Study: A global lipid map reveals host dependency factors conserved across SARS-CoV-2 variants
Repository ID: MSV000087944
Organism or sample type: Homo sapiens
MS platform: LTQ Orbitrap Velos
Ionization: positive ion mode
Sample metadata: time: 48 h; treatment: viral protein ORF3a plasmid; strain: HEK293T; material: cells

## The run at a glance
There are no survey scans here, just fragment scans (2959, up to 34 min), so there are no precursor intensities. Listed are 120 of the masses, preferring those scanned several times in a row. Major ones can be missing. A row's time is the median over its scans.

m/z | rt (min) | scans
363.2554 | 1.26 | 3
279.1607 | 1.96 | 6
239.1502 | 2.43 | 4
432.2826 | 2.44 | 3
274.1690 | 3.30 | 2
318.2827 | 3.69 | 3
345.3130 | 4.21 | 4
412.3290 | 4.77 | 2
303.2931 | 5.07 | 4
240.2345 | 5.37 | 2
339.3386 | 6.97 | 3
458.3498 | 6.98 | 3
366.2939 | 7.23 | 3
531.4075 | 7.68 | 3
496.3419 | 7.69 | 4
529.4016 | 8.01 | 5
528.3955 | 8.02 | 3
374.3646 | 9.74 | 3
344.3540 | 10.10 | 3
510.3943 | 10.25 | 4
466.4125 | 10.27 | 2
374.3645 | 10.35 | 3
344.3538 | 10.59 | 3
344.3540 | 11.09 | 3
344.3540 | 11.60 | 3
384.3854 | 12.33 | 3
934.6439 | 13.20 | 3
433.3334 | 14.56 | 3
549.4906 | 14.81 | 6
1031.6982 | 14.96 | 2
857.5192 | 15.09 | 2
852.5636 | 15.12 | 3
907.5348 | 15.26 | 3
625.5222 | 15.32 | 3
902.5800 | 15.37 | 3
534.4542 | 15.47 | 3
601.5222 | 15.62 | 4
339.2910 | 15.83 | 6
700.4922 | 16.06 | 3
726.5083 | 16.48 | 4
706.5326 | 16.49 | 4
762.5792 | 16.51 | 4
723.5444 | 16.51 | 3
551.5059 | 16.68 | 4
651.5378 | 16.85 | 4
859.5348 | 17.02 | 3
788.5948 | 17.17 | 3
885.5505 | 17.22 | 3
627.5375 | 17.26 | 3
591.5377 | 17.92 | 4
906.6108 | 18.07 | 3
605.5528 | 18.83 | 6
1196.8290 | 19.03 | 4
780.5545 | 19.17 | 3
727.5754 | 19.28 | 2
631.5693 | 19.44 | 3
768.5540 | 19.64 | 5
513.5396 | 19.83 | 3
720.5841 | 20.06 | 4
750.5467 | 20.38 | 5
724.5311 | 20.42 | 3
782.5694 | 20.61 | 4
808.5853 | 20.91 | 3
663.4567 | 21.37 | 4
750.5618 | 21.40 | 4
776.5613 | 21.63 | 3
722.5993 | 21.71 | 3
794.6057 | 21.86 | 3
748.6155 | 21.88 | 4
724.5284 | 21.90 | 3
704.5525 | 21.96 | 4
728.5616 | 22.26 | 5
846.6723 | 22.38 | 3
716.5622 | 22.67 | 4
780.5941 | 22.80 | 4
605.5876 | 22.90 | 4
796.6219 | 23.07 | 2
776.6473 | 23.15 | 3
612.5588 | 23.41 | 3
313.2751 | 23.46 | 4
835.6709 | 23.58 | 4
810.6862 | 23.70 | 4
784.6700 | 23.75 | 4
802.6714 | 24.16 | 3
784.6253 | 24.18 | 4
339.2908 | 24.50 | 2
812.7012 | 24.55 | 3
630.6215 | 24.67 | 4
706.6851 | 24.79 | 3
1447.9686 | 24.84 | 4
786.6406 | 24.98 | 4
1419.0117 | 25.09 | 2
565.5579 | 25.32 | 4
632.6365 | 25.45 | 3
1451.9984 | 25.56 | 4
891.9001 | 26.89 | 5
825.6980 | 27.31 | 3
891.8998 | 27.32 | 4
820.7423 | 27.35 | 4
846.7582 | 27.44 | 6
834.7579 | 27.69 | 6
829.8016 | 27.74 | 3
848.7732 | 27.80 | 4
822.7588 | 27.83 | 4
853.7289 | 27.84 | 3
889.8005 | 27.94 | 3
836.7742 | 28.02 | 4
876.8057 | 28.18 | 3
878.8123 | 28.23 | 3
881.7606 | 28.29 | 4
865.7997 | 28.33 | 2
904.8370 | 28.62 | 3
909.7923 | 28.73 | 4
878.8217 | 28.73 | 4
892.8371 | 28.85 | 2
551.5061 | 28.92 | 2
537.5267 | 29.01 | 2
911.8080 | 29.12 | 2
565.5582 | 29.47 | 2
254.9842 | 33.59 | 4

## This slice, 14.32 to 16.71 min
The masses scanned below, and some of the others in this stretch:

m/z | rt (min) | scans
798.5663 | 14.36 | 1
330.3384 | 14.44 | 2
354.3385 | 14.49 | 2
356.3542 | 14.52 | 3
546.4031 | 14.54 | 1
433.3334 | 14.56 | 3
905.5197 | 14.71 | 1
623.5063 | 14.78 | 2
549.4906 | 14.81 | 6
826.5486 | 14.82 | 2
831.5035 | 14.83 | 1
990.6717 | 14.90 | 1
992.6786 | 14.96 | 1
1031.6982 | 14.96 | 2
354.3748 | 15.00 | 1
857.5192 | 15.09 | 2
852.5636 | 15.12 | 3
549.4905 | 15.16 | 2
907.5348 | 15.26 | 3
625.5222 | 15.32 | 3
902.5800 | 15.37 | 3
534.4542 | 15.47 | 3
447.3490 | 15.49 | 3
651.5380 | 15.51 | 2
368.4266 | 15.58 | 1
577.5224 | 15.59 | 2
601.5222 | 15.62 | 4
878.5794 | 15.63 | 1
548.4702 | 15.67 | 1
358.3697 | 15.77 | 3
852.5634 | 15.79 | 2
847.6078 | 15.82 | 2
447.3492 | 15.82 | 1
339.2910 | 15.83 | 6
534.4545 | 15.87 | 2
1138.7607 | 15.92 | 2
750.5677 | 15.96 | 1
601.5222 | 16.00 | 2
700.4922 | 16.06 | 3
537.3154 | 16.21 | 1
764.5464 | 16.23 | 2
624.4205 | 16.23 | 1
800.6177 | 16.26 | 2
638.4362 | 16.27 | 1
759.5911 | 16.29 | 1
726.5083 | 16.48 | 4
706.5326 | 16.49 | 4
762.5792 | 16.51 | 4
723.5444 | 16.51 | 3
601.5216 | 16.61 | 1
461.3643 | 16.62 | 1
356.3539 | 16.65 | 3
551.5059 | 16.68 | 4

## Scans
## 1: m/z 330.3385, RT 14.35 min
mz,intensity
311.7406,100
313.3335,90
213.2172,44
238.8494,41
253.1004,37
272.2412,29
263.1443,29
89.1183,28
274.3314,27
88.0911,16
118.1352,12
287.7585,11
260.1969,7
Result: Ion formula probably C20H44NO2+. Some main peaks are unassigned, so the spectrum may be mixed.

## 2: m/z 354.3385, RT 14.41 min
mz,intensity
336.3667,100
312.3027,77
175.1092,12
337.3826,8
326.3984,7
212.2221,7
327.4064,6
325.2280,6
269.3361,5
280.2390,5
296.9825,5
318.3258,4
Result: Ion formula probably C22H44NO2+. A better scan would help confirm this. Some main peaks are unassigned, so the spectrum may be mixed.

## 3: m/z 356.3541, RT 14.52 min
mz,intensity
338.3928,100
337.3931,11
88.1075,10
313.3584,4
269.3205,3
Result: Composition C22H46NO2+; not identified further. Some main peaks are unassigned, so the spectrum may be mixed.

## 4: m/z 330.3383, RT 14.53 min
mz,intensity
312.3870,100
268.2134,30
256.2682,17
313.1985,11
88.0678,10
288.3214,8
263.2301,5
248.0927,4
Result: Ion formula probably C20H44NO2+. Some main peaks are unassigned, so the spectrum may be mixed.

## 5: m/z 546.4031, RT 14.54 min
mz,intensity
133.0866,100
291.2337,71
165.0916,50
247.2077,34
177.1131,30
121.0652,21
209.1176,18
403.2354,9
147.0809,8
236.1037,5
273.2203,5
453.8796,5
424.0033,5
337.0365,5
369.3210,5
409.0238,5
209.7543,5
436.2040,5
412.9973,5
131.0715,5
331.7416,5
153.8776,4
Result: [M+NH4]+ of C29H52O8; a weak lead is CCCCCCCCCc1ccc(OCCOCCOCCOCCOCCOCCOCCO)cc1 or something close to it.
Peak formulas, by exact mass:
121.0652: C8H9O+
131.0715: C6H11O3+
147.0809: C10H11O+
165.0916: C10H13O2+
209.1176: C12H17O3+
247.2077: C17H27O+
291.2337: C19H31O2+
403.2354: C20H35O8+
Structure candidates for C29H52O8 [M+NH4]+, most likely first:
CCCCCCCCCc1ccc(OCCOCCOCCOCCOCCOCCOCCO)cc1: 0.21
CCCCCCC(C)(C)c1ccc(OCCOCCOCCOCCOCCOCCOCCO)cc1: 0.17
none of these: 0.62

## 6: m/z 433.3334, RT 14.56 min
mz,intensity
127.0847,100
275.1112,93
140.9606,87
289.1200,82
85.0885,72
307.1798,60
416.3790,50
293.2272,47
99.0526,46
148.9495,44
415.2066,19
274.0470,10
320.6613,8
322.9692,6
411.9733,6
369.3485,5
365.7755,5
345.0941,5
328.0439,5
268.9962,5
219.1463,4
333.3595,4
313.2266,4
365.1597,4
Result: Ion formula probably C27H45O4+. A better scan would help confirm this. Some main peaks are unassigned, so the spectrum may be mixed.

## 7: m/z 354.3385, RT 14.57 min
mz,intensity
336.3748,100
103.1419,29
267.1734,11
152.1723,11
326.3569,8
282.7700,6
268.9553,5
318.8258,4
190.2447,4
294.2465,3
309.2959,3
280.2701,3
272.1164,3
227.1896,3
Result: Ion formula probably C22H44NO2+. Some main peaks are unassigned, so the spectrum may be mixed.

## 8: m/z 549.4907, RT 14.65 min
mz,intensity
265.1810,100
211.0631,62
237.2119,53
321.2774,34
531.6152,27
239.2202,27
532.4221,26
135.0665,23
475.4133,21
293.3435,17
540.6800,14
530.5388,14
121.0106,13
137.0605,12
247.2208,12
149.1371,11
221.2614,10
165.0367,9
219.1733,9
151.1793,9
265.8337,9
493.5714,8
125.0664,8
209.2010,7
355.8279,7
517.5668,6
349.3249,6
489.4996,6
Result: Ion formula probably C35H65O4+.

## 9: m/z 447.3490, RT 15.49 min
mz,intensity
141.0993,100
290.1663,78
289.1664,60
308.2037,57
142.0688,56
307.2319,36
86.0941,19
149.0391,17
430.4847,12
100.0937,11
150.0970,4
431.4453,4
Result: Ion formula probably C28H47O4+. A better scan would help confirm this. Some main peaks are unassigned, so the spectrum may be mixed.

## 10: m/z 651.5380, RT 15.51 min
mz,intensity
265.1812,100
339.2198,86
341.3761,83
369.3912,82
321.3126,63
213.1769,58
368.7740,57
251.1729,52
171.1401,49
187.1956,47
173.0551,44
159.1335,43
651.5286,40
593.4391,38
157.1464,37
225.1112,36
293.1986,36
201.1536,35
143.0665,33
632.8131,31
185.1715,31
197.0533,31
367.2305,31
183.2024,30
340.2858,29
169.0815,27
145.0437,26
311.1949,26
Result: Composition C43H71O4+; not identified further. A better scan would help confirm this. Some main peaks are unassigned, so the spectrum may be mixed.

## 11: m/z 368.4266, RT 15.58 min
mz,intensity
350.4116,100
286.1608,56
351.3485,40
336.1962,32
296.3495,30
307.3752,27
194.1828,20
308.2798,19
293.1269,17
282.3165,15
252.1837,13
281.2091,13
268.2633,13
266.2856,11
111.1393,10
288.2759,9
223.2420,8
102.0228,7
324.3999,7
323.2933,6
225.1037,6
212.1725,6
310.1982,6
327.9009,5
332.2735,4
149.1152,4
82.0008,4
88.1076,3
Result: Ion formula probably C25H54N+. Some main peaks are unassigned, so the spectrum may be mixed.

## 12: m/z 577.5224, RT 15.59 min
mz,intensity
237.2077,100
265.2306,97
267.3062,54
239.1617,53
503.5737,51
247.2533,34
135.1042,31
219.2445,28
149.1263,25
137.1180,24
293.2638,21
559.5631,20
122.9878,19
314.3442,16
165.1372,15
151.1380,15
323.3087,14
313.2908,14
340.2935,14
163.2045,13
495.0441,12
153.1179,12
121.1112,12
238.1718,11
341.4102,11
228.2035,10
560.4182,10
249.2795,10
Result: Composition C37H69O4+; not identified further. A better scan would help confirm this. Some main peaks are unassigned, so the spectrum may be mixed.

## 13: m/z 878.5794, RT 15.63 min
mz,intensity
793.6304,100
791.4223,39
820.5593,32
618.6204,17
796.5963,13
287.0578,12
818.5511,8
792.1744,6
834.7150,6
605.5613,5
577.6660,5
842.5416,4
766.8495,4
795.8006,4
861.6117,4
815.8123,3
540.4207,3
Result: Ion formula probably C45H85NO13P+. Some main peaks are unassigned, so the spectrum may be mixed.

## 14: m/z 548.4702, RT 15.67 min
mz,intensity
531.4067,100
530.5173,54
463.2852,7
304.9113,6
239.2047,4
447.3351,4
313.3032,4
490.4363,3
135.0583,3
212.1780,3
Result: Ion formula probably C34H62NO4+. A better scan would help confirm this. Some main peaks are unassigned, so the spectrum may be mixed.

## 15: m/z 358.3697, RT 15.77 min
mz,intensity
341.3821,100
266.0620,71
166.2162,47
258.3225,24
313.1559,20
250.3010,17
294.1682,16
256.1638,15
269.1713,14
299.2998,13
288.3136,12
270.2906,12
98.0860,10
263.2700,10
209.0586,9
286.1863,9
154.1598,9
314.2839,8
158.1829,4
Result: Ion formula probably C22H48NO2+. Some main peaks are unassigned, so the spectrum may be mixed.

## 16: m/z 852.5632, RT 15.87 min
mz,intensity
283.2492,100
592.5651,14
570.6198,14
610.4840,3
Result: Ion formula probably C43H83NO13P+. A better scan would help confirm this.

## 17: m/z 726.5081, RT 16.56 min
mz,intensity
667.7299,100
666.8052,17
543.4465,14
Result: Ion formula probably C38H74NNaO8P+. A better scan would help confirm this. Some main peaks are unassigned, so the spectrum may be mixed.

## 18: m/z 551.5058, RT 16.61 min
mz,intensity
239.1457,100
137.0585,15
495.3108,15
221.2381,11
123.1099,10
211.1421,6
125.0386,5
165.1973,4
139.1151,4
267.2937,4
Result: Composition C35H67O4+; not identified further. A better scan would help confirm this.

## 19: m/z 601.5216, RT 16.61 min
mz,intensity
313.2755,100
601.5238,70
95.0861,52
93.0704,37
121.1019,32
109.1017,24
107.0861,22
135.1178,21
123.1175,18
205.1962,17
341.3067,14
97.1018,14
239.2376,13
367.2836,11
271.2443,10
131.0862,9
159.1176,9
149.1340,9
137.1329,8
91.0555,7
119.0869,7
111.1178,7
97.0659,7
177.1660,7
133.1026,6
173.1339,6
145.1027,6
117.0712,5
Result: Ion formula probably C39H69O4+.
Peak formulas, by exact mass:
91.0555: C7H7+
93.0704: C7H9+
95.0861: C7H11+
97.0659: C6H9O+
97.1018: C7H13+
107.0861: C8H11+
109.1017: C8H13+
111.1178: C8H15+
117.0712: C9H9+
119.0869: C9H11+
121.1019: C9H13+
123.1175: C9H15+
131.0862: C10H11+
133.1026: C10H13+
135.1178: C10H15+
137.1329: C10H17+
145.1027: C11H13+
149.1340: C11H17+
159.1176: C12H15+
173.1339: C13H17+
205.1962: C15H25+
239.2376: C16H31O+
271.2443: C20H31+
313.2755: C19H37O3+
341.3067: C21H41O3+
601.5238: precursor

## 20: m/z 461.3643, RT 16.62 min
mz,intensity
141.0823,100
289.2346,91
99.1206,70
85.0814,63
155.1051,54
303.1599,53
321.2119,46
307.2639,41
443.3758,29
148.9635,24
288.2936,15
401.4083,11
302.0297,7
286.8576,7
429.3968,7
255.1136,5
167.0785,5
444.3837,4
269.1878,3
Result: Ion formula probably C29H49O4+. Some main peaks are unassigned, so the spectrum may be mixed.

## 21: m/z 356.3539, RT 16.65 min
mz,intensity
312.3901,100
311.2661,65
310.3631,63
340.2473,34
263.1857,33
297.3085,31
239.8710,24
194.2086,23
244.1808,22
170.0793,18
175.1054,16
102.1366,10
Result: Composition C22H46NO2+; not identified further.

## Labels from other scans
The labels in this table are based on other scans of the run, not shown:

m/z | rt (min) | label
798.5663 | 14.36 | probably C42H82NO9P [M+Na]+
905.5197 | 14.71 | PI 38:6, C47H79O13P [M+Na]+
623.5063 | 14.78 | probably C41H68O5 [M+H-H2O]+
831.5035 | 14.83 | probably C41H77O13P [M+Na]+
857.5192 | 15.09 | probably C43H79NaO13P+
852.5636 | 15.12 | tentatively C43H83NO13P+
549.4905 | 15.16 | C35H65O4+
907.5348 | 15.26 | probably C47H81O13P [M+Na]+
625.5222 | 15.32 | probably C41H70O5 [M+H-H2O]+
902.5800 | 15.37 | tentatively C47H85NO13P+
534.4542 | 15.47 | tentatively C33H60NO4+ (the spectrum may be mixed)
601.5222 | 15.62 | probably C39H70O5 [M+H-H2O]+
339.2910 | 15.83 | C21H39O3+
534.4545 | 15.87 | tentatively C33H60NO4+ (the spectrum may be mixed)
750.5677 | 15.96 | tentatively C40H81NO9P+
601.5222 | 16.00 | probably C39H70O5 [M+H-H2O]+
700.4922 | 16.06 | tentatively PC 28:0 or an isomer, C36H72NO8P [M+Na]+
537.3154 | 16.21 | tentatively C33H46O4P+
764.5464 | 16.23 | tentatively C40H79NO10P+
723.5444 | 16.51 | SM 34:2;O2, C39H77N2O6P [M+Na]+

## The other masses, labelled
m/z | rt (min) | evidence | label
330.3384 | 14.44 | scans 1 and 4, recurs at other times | tentatively C20H44NO2+ (the spectrum may be mixed) (perhaps background, or a peak's tail)
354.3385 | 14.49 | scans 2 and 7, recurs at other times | tentatively C22H44NO2+ (the spectrum may be mixed) (perhaps background, or a peak's tail)
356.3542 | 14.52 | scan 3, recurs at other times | probably C22H46NO2+ (the spectrum may be mixed) (perhaps background, or a peak's tail)
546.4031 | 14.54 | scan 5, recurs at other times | tentatively CCCCCCCCCc1ccc(OCCOCCOCCOCCOCCOCCOCCO)cc1 or an isomer, C29H52O8 [M+NH4]+, usually a lab contaminant (perhaps background, or a peak's tail)
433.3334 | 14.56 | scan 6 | tentatively C27H45O4+ (the spectrum may be mixed)
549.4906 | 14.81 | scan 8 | tentatively C35H65O4+
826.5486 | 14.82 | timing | probably [M+NH4]+ of the molecule that gives 831.5035 (C41H77O13P)
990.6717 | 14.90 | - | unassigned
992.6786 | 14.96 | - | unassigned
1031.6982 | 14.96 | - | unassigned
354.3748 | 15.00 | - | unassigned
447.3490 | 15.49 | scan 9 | tentatively C28H47O4+ (the spectrum may be mixed)
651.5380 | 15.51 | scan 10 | probably C43H71O4+ (the spectrum may be mixed)
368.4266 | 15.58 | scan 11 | tentatively C25H54N+ (the spectrum may be mixed)
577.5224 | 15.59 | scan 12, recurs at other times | probably C37H69O4+ (the spectrum may be mixed) (perhaps background, or a peak's tail)
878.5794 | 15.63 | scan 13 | tentatively C45H85NO13P+ (the spectrum may be mixed)
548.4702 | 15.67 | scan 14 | tentatively C34H62NO4+ (the spectrum may be mixed)
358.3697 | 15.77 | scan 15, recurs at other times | tentatively C22H48NO2+ (the spectrum may be mixed) (perhaps background, or a peak's tail)
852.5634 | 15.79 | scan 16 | tentatively C43H83NO13P+
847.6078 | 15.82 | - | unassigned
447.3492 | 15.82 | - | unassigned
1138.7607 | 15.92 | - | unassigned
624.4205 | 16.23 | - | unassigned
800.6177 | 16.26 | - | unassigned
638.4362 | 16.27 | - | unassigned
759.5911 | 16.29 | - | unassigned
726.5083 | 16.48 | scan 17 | tentatively C38H74NNaO8P+ (the spectrum may be mixed)
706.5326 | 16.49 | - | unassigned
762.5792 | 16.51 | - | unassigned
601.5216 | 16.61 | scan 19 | tentatively C39H69O4+
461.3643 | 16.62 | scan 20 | tentatively C29H49O4+ (the spectrum may be mixed)
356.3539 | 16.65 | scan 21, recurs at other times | probably C22H46NO2+ (perhaps background, or a peak's tail)
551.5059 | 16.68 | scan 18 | probably C35H67O4+

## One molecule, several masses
- At 14.83 min, 2 masses probably come from one molecule, C41H77O13P: 831.5035 [M+Na]+ and 826.5486 [M+NH4]+.